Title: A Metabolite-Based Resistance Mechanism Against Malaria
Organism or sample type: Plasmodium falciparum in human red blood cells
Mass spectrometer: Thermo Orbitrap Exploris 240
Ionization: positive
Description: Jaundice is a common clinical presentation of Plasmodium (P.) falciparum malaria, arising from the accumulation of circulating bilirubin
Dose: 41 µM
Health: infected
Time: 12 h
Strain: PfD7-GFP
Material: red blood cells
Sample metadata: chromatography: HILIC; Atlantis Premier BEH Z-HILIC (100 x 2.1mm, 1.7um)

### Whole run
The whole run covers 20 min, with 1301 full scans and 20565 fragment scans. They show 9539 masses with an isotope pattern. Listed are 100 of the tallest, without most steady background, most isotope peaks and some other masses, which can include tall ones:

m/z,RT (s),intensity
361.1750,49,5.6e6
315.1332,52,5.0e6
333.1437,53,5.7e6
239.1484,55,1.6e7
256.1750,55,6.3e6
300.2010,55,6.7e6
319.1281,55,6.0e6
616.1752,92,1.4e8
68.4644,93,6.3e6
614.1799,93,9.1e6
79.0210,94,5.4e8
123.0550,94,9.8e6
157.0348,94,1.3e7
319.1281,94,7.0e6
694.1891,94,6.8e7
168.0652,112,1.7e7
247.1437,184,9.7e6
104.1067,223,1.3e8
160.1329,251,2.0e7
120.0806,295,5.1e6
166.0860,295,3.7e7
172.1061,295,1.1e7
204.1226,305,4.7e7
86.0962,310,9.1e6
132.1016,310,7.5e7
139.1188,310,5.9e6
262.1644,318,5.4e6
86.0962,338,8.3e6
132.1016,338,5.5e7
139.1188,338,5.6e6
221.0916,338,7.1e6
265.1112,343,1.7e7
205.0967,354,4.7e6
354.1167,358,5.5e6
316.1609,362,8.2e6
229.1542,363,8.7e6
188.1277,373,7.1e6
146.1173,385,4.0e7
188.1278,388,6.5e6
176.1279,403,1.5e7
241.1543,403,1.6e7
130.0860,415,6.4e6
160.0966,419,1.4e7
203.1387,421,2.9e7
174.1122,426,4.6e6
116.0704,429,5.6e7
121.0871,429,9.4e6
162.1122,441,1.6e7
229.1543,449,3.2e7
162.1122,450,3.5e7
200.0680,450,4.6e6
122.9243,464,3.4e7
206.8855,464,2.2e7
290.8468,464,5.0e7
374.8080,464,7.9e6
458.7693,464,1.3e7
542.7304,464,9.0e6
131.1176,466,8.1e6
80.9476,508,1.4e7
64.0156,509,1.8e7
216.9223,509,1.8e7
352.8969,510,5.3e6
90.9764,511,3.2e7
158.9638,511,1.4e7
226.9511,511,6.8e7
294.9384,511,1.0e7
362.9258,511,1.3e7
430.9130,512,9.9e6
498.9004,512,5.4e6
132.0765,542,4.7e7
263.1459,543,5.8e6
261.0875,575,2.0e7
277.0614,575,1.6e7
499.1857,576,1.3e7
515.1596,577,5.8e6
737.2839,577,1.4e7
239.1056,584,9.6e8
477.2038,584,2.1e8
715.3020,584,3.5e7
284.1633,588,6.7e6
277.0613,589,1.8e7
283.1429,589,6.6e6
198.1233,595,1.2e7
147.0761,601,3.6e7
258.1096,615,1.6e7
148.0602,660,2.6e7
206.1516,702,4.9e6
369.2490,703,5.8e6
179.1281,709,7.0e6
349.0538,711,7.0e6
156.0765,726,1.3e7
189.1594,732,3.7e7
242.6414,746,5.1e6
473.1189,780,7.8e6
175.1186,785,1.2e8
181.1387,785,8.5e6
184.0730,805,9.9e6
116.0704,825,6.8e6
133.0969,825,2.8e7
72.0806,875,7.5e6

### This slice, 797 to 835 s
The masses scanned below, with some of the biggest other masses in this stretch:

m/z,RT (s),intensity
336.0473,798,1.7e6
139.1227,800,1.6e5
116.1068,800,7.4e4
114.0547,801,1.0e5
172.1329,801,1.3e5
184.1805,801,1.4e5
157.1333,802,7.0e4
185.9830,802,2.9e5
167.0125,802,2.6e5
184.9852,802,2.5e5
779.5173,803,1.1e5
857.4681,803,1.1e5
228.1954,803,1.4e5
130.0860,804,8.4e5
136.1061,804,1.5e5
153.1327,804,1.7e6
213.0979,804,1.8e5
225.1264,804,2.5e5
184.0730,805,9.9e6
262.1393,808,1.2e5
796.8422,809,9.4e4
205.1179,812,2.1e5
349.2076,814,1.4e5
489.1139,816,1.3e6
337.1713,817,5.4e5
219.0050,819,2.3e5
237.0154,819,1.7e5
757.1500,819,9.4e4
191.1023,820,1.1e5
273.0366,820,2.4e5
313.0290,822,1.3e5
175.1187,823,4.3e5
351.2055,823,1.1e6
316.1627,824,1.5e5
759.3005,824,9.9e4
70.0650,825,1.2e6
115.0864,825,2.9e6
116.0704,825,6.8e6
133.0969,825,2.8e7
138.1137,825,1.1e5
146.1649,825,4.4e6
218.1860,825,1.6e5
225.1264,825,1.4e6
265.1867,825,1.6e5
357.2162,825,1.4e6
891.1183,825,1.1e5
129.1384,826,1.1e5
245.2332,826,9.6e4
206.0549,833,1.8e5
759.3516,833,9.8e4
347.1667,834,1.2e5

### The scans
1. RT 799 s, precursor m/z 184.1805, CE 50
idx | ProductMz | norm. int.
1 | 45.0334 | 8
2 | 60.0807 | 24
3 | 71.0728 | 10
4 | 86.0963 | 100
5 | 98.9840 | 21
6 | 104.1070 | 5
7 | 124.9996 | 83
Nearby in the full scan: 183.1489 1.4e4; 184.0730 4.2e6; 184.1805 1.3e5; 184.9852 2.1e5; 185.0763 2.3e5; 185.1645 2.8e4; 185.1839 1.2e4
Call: Ion formula probably C10H22N3+. The spectrum may be mixed.
Peak assignments:
m/z 60.0807 C3H10N+ (C7H12N2 lost)
m/z 86.0963 C5H12N+ (C5H10N2 lost)

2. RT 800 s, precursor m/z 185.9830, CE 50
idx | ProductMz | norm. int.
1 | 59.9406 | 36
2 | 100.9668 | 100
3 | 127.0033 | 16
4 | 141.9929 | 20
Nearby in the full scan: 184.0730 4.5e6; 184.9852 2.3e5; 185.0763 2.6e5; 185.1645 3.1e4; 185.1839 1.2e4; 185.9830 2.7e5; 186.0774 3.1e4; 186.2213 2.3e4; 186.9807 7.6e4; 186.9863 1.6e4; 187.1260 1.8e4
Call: Likely inorganic or metal-containing ion. This scan alone may not settle the call.

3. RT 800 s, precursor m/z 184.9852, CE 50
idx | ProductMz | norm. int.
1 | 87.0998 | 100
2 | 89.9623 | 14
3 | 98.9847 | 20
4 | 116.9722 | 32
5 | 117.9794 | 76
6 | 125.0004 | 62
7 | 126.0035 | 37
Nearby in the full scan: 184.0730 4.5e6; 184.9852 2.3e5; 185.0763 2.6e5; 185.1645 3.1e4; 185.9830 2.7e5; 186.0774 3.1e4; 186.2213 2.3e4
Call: Likely inorganic or metal-containing ion. This scan alone may not settle the call. The spectrum may be mixed.

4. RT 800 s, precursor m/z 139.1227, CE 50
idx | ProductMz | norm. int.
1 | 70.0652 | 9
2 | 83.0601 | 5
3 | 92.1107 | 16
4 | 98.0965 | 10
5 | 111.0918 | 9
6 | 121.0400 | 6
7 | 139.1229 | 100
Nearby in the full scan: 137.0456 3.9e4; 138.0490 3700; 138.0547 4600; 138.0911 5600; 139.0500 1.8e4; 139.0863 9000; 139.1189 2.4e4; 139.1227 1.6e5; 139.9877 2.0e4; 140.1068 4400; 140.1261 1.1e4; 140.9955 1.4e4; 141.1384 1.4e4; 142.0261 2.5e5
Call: Composition C8H15N2+; not identified further.
Peak assignments:
m/z 70.0652 C4H8N+ (C4H7N lost)
m/z 83.0601 C4H7N2+ (C4H8 lost)
m/z 98.0965 C6H12N+ (C2H3N lost)
m/z 111.0918 C6H11N2+ (C2H4 lost)
m/z 139.1229 precursor

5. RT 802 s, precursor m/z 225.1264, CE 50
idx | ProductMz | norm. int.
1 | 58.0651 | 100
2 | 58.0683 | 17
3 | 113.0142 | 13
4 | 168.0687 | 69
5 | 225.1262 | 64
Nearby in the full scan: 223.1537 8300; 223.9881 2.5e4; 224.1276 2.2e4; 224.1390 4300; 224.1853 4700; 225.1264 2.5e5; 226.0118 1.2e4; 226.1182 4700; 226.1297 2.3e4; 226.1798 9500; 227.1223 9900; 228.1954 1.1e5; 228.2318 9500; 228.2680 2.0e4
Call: Ion formula probably C8H21N2O3S+.
Peak assignments:
m/z 58.0651 C3H8N+ (C5H13NO3S lost)
m/z 168.0687 C5H14NO3S+ (C3H7N lost)
m/z 225.1262 precursor

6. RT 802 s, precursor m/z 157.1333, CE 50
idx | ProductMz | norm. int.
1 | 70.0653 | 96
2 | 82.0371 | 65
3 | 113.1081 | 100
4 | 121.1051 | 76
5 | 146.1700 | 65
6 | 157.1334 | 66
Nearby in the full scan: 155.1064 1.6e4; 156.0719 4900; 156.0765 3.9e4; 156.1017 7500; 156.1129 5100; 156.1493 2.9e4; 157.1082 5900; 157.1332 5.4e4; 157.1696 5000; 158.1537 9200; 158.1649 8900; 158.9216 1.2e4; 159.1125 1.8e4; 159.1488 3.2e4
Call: Ion formula probably C8H17N2O+.

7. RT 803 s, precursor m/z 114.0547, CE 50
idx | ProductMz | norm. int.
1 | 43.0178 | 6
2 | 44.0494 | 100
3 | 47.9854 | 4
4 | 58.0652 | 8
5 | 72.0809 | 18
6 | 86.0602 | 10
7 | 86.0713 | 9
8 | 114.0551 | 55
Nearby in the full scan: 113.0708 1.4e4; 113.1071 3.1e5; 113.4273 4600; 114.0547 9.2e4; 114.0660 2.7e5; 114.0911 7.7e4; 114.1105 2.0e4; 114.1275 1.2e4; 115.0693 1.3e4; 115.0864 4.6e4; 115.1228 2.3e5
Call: Composition C5H8NO2+; not identified further. The spectrum may be mixed.
Ranked candidates:
N-acetylalanine, CC(=O)NC(C)C(=O)O as [M+H-H2O]+, p=0.27
1-methylpyrrole-2,4-diol, Cn1cc(O)cc1O as [M+H]+, p=0.04
not listed, p=0.69
Peak assignments:
m/z 43.0178 C2H3O+ (C3H5NO lost)
m/z 44.0494 C2H6N+ (C3H2O2 lost)
m/z 58.0652 C3H8N+ (C2O2 lost)
m/z 86.0602 C4H8NO+ (CO lost)
m/z 114.0551 precursor

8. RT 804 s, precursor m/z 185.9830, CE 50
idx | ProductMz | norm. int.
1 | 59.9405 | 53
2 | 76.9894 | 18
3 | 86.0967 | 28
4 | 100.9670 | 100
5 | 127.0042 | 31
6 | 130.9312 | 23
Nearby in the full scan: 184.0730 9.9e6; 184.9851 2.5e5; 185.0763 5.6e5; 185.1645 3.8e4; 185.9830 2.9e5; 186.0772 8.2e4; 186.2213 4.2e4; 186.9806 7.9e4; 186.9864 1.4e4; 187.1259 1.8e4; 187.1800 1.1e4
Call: Likely inorganic or metal-containing ion. This scan alone may not settle the call.

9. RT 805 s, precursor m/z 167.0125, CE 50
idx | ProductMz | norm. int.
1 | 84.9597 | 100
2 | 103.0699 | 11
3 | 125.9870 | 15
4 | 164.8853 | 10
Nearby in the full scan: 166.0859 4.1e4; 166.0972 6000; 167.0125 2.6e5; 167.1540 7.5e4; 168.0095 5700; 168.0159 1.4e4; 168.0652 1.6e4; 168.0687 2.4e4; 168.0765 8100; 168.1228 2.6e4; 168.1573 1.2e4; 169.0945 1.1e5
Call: Likely inorganic or metal-containing ion.

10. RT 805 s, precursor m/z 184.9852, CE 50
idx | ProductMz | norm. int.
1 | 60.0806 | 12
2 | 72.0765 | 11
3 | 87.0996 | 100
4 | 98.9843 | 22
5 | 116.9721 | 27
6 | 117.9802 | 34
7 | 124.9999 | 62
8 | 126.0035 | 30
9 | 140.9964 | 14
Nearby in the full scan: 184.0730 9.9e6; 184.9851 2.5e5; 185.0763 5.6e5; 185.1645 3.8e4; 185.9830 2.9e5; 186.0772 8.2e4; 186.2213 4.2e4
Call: Likely inorganic or metal-containing ion. This scan alone may not settle the call. The spectrum may be mixed.

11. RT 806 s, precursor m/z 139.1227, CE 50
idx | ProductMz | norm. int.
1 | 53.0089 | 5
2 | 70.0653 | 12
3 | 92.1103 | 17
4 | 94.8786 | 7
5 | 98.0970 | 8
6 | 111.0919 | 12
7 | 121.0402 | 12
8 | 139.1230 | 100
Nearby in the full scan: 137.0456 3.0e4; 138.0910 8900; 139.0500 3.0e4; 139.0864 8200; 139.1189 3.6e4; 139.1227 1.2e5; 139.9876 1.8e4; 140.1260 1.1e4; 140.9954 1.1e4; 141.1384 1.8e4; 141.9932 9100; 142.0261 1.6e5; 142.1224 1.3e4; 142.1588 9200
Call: Composition C8H15N2+; not identified further.

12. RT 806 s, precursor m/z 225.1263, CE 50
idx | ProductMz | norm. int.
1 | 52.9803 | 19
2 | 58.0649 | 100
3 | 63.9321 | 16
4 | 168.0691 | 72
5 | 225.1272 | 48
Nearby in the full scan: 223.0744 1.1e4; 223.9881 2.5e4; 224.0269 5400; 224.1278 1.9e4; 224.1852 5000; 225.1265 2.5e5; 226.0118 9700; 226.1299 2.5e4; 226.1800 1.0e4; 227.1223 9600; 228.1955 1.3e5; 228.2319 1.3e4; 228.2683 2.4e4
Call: Ion C8H21N2O3S+, likely [M+H]+ of C8H20N2O3S; structure open.
Peak assignments:
m/z 58.0649 C3H8N+ (C5H13NO3S lost)
m/z 168.0691 C5H14NO3S+ (C3H7N lost)
m/z 225.1272 precursor

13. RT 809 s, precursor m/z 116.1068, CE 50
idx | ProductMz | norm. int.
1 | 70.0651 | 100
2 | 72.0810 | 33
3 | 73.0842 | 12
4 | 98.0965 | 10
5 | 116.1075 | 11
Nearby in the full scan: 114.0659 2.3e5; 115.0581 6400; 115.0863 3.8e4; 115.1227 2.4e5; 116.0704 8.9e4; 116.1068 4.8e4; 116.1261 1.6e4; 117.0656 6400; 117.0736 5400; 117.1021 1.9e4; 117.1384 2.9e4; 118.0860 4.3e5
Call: Composition C6H14NO+; not identified further.
Peak assignments:
m/z 70.0651 C4H8N+ (C2H6O lost)
m/z 72.0810 C4H10N+ (C2H4O lost)
m/z 98.0965 C6H12N+ (H2O lost)
m/z 116.1075 precursor

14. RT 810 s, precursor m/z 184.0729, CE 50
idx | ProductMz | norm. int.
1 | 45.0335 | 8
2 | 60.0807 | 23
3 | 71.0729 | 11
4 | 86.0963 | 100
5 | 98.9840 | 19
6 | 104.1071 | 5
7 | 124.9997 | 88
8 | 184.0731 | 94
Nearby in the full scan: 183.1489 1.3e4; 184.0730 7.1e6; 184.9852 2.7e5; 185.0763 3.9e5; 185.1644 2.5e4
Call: Composition C5H15NO4P+; not identified further. May be an in-source fragment.
Peak assignments:
m/z 45.0335 C2H5O+ (C3H10NO3P lost)
m/z 60.0807 C3H10N+ (C2H5O4P lost)
m/z 86.0963 C5H12N+ (H3PO4 lost)
m/z 98.9840 H4O4P+ (C5H11N lost)
m/z 104.1071 C5H14NO+ (HPO3 lost)
m/z 124.9997 C2H6O4P+ (C3H9N lost)
m/z 184.0731 precursor

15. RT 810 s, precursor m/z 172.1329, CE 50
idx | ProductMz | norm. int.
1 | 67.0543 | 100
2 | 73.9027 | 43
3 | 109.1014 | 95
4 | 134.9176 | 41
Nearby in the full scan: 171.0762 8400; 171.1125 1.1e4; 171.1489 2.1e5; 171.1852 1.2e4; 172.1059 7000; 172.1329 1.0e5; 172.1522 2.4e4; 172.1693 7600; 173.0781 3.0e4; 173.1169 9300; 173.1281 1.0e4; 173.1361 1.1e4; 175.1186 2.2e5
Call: Composition C9H18NO2+; not identified further.
Peak assignments:
m/z 67.0543 C5H7+ (C4H11NO2 lost)
m/z 109.1014 C8H13+ (CH5NO2 lost)

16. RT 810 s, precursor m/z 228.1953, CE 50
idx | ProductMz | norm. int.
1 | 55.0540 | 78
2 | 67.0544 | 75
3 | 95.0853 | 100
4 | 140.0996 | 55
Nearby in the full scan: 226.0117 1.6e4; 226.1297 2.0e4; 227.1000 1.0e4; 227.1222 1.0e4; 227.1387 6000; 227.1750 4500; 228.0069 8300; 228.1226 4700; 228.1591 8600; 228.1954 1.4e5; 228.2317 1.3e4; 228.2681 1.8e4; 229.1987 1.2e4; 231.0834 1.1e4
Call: Composition C13H26NO2+; not identified further.
Peak assignments:
m/z 55.0540 C4H7+ (C9H19NO2 lost)
m/z 67.0544 C5H7+ (C8H19NO2 lost)
m/z 95.0853 C7H11+ (C6H15NO2 lost)

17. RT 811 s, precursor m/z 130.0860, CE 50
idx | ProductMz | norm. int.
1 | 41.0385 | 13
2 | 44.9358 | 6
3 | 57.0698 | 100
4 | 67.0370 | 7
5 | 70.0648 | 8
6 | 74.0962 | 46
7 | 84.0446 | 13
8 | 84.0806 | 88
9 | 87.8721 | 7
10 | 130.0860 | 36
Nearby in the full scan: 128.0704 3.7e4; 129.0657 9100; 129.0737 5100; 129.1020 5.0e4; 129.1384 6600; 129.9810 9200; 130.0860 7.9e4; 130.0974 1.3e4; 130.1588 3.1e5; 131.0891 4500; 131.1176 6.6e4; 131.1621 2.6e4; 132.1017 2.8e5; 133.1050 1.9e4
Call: Ion C6H12NO2+, likely [M+H]+ of C6H11NO2; structure open.
Ranked candidates for C6H11NO2 [M+H]+:
Pipecolic acid, O=C(O)C1CCCCN1, p=0.21
2-imino-4-methylpentanoic acid, CC(C)CC(=N)C(=O)O, p=0.03
not listed, p=0.76
Peak assignments:
m/z 41.0385 C3H5+ (C3H7NO2 lost)
m/z 57.0698 C4H9+ (C2H3NO2 lost)
m/z 70.0648 C4H8N+ (C2H4O2 lost)
m/z 74.0962 C4H12N+ (C2O2 lost)
m/z 84.0446 C4H6NO+ (C2H6O lost)
m/z 84.0806 C5H10N+ (CH2O2 lost)
m/z 130.0860 precursor

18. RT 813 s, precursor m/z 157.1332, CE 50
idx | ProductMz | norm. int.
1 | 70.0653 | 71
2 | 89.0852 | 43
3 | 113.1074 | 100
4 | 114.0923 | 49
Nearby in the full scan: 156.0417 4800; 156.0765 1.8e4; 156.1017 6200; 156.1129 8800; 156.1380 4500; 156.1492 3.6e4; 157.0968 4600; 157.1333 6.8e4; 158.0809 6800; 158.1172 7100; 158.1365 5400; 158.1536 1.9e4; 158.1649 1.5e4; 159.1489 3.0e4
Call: Ion C8H17N2O+, likely [M+H]+ of C8H16N2O; structure open.
Peak assignments:
m/z 70.0653 C4H8N+ (C4H9NO lost)
m/z 113.1074 C6H13N2+ (C2H4O lost)

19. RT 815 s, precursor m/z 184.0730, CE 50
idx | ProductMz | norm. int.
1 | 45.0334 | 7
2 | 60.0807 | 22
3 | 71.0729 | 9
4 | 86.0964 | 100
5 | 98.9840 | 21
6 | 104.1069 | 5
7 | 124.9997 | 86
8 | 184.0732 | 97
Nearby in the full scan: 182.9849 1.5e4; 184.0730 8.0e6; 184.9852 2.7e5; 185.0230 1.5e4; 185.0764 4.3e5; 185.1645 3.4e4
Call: Composition C5H15NO4P+; not identified further. May be an in-source fragment.
Peak assignments:
m/z 45.0334 C2H5O+ (C3H10NO3P lost)
m/z 60.0807 C3H10N+ (C2H5O4P lost)
m/z 86.0964 C5H12N+ (H3PO4 lost)
m/z 98.9840 H4O4P+ (C5H11N lost)
m/z 104.1069 C5H14NO+ (HPO3 lost)
m/z 124.9997 C2H6O4P+ (C3H9N lost)
m/z 184.0732 precursor

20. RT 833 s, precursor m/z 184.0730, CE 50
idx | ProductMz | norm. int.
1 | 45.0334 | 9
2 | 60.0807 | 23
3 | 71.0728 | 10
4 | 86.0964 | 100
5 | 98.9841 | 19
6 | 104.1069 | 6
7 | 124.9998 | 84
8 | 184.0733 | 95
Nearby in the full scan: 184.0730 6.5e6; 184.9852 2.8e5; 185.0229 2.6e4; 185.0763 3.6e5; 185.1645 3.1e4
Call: Composition C5H15NO4P+; not identified further.
Peak assignments:
m/z 45.0334 C2H5O+ (C3H10NO3P lost)
m/z 60.0807 C3H10N+ (C2H5O4P lost)
m/z 86.0964 C5H12N+ (H3PO4 lost)
m/z 98.9841 H4O4P+ (C5H11N lost)
m/z 104.1069 C5H14NO+ (HPO3 lost)
m/z 124.9998 C2H6O4P+ (C3H9N lost)
m/z 184.0733 precursor

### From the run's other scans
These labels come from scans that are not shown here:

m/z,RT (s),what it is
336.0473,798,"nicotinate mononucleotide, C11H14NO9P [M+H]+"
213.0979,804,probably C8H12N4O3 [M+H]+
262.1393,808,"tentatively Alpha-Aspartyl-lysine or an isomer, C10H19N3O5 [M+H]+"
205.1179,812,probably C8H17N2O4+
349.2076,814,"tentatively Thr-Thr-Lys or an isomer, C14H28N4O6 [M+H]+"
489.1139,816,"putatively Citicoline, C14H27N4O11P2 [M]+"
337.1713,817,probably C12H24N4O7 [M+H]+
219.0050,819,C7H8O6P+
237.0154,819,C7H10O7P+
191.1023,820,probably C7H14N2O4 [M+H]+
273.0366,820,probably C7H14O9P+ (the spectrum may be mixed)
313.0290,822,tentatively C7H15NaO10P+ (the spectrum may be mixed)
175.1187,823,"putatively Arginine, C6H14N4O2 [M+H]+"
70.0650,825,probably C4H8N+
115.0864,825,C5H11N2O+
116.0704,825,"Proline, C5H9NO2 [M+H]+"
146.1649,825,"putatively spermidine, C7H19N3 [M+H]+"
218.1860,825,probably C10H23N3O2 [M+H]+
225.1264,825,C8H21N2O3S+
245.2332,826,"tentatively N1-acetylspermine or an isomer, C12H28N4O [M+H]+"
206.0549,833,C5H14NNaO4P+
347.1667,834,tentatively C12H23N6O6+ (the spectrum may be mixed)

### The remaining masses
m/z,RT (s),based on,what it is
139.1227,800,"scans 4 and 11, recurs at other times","C8H15N2+ (perhaps background, or a peak's tail)"
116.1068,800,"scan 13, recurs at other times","C6H14NO+ (perhaps background, or a peak's tail)"
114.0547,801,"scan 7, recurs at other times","C5H8NO2+ (the spectrum may be mixed) (perhaps background, or a peak's tail)"
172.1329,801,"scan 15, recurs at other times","C9H18NO2+ (perhaps background, or a peak's tail)"
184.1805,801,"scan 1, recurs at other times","tentatively C10H22N3+ (the spectrum may be mixed) (perhaps background, or a peak's tail)"
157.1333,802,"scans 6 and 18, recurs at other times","probably C8H16N2O [M+H]+ (perhaps background, or a peak's tail)"
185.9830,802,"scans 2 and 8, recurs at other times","probably an inorganic or metal-containing ion (perhaps background, or a peak's tail)"
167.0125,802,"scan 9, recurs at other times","probably an inorganic or metal-containing ion (perhaps background, or a peak's tail)"
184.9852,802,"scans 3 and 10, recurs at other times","probably an inorganic or metal-containing ion (perhaps background, or a peak's tail)"
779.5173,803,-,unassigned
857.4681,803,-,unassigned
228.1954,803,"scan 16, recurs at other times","C13H26NO2+ (perhaps background, or a peak's tail)"
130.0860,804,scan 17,probably C6H11NO2 [M+H]+
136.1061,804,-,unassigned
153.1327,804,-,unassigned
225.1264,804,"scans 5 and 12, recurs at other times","probably C8H20N2O3S [M+H]+ (perhaps background, or a peak's tail)"
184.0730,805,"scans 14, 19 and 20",C5H15NO4P+
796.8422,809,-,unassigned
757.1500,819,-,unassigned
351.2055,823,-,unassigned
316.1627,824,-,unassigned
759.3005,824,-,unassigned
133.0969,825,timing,probably [M+NH4]+ of the molecule that gives 116.0704 (Proline)
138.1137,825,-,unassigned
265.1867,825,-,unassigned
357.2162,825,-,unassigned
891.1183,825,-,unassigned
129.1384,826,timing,probably [M+H-NH3]+ of the molecule that gives 146.1649 (putatively spermidine)
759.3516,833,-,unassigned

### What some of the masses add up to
- At 825 s, 2 masses probably come from one molecule, Proline (C5H9NO2): 116.0704 [M+H]+ and 133.0969 [M+NH4]+.
- At 825 s, 2 masses probably come from one molecule, putatively spermidine (C7H19N3): 146.1649 [M+H]+ and 129.1384 [M+H-NH3]+.